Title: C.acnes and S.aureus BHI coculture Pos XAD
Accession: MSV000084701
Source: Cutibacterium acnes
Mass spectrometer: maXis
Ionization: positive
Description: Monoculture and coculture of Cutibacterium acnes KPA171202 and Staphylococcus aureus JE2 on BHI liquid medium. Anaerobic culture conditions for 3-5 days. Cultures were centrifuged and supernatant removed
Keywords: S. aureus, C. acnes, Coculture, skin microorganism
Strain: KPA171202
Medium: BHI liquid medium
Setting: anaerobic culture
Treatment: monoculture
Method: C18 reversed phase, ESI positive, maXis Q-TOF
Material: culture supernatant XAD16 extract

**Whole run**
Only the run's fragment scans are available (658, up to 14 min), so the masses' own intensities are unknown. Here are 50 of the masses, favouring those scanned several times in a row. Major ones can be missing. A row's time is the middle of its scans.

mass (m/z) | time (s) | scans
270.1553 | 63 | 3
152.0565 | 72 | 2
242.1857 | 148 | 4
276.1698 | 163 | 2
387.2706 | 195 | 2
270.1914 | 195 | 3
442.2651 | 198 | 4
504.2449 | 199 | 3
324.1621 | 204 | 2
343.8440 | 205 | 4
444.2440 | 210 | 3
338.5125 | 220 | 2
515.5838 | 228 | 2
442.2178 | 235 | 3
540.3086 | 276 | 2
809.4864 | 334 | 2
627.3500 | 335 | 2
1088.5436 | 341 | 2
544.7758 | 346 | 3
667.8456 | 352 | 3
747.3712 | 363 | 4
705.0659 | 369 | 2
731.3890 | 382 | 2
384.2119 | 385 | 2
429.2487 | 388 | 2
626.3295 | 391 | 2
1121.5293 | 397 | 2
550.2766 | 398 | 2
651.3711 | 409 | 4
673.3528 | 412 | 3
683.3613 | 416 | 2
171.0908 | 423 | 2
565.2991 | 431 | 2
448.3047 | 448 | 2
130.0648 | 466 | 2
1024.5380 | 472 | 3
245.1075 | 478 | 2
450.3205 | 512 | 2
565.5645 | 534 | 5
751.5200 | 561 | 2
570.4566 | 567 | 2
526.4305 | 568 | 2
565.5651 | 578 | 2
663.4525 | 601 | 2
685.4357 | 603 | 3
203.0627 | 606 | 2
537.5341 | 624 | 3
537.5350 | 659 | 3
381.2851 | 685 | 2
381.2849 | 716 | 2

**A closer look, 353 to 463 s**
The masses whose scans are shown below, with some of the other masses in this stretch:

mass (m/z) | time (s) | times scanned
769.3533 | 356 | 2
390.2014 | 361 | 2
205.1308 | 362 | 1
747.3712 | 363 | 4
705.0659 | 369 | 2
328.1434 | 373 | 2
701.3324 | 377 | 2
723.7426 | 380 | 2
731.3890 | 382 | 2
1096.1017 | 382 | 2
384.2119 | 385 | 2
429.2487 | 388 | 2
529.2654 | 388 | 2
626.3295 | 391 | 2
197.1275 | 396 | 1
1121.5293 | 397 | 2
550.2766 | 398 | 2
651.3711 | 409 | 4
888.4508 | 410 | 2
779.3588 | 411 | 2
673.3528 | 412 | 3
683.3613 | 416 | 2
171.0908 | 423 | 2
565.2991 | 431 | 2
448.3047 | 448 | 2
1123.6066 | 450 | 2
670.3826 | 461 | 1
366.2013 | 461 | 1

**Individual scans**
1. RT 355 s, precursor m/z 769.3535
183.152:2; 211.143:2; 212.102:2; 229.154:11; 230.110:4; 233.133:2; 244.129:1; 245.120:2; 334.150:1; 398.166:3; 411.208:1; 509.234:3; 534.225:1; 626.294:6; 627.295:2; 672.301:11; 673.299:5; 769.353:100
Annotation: C39H50N6NaO9+; most likely C39H50N6O9 as [M+Na]+. No structure assigned. Another ion of the same compound would help confirm this.
Peak assignments:
211.143: C11H19N2O2+
212.102: C9H14N3O3+
229.154: C11H21N2O3+
230.110: C7H17N3NaO4+
244.129: C13H19NNaO2+
245.120: C7H18N4NaO4+
334.150: C15H20N5O4+
398.166: C16H24N5O7+
534.225: C34H32NO5+
769.353: C39H50N6NaO9+ precursor

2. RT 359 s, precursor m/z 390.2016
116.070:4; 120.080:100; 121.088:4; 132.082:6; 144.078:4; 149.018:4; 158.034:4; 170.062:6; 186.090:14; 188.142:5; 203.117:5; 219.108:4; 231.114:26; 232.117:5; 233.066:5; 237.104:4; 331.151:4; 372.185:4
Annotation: Best ion formula, uncertain: C20H28N3O5+.
Peak assignments:
120.080: C8H10N+
186.090: C12H12NO+
188.142: C13H18N+
203.117: C12H15N2O+

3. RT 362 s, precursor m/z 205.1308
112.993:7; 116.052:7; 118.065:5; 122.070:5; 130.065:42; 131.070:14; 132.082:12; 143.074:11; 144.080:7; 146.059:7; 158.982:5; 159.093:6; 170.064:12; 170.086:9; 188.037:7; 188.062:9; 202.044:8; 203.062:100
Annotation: No formula scored well. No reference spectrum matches.

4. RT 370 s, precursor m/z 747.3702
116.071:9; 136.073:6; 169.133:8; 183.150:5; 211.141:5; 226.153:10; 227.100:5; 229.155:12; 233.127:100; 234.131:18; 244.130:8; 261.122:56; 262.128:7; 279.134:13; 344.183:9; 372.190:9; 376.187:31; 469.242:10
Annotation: C39H51N6O9+; most likely C39H50N6O9 as [M+H]+. No structure assigned. A better scan would help confirm this.
Peak assignments:
169.133: C9H17N2O+
233.127: C11H15N5O+•
261.122: C14H17N2O3+
372.190: C20H26N3O4+

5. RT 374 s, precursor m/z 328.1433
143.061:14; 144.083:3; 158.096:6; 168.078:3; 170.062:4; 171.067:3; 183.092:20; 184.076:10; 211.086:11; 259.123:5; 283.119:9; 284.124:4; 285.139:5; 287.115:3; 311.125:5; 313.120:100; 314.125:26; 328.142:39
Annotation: Best ion formula, uncertain: C21H18N3O+. A better scan would help confirm this.
Peak assignments:
158.096: C11H12N+
183.092: C12H11N2+
184.076: C12H10NO+
211.086: C13H11N2O+
259.123: C18H15N2+ (loss of C3H3NO)
313.120: C20H15N3O+•
328.142: C21H18N3O+ precursor

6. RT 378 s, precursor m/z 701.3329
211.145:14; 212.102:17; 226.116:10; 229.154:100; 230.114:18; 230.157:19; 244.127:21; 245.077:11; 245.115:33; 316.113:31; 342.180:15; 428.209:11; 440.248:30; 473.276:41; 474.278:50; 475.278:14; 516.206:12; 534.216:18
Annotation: Ranked ion formulas (unconfirmed): C37H48F3N4O4S+, score 0.39. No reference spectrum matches.

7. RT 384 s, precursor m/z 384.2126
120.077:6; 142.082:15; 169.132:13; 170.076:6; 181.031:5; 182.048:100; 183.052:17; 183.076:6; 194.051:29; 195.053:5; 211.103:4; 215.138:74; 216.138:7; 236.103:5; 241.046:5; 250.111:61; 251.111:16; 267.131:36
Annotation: Best ion formula, uncertain: C18H30N3O6+. A better scan would help confirm this.

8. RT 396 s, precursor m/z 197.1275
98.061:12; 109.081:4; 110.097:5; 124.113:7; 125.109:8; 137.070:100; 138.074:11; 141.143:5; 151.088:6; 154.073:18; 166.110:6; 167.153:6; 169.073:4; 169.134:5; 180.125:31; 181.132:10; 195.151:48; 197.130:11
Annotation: Fragments with one fitting formula: 137.070 C7H9N2O+. No formula scored well. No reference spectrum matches.

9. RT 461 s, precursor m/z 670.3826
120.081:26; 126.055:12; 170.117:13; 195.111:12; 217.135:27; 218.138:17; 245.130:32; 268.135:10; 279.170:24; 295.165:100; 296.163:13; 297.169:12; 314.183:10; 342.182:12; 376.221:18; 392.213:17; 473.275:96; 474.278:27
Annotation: Fragments with one fitting formula: 170.117 C9H16NO2+, 126.055 C6H8NO2+. No formula scored well. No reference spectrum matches.

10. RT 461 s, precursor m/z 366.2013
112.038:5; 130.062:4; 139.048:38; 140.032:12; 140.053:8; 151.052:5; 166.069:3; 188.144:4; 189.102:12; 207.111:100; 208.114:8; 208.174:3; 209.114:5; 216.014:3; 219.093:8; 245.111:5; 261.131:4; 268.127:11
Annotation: C18H28N3O5+; most likely C18H27N3O5 as [M+H]+. No structure assigned. Likely class: Carboxylic acids and derivatives. A better scan would help confirm this.
Peak assignments:
112.038: C5H6NO2+
189.102: C11H13N2O+
207.111: C11H15N2O2+

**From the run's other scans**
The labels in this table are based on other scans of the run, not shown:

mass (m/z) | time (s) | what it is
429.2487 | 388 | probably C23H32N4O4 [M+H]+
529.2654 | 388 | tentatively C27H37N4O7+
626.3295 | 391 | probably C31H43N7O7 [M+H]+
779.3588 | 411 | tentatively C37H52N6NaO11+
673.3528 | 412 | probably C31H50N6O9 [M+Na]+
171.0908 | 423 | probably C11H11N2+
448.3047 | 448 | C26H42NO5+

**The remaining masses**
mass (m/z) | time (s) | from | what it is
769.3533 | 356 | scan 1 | probably C39H50N6O9 [M+Na]+
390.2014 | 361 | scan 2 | tentatively C20H28N3O5+
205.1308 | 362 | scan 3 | unassigned
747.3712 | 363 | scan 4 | probably C39H50N6O9 [M+H]+
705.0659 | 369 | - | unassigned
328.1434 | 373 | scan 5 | tentatively C21H18N3O+
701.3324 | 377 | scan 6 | unassigned
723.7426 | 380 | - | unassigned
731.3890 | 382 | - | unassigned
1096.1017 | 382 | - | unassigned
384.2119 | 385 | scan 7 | tentatively C18H30N3O6+
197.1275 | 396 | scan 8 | unassigned
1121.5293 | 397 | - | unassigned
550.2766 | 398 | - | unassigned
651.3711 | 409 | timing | probably [M+H]+ of the molecule that gives 673.3528 (C31H50N6O9)
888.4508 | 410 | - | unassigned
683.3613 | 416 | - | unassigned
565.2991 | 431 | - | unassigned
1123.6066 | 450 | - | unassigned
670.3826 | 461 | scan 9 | unassigned
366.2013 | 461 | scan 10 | probably C18H27N3O5 [M+H]+

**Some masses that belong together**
- At 412 s, 2 masses probably come from one molecule, C31H50N6O9: 673.3528 [M+Na]+ and 651.3711 [M+H]+.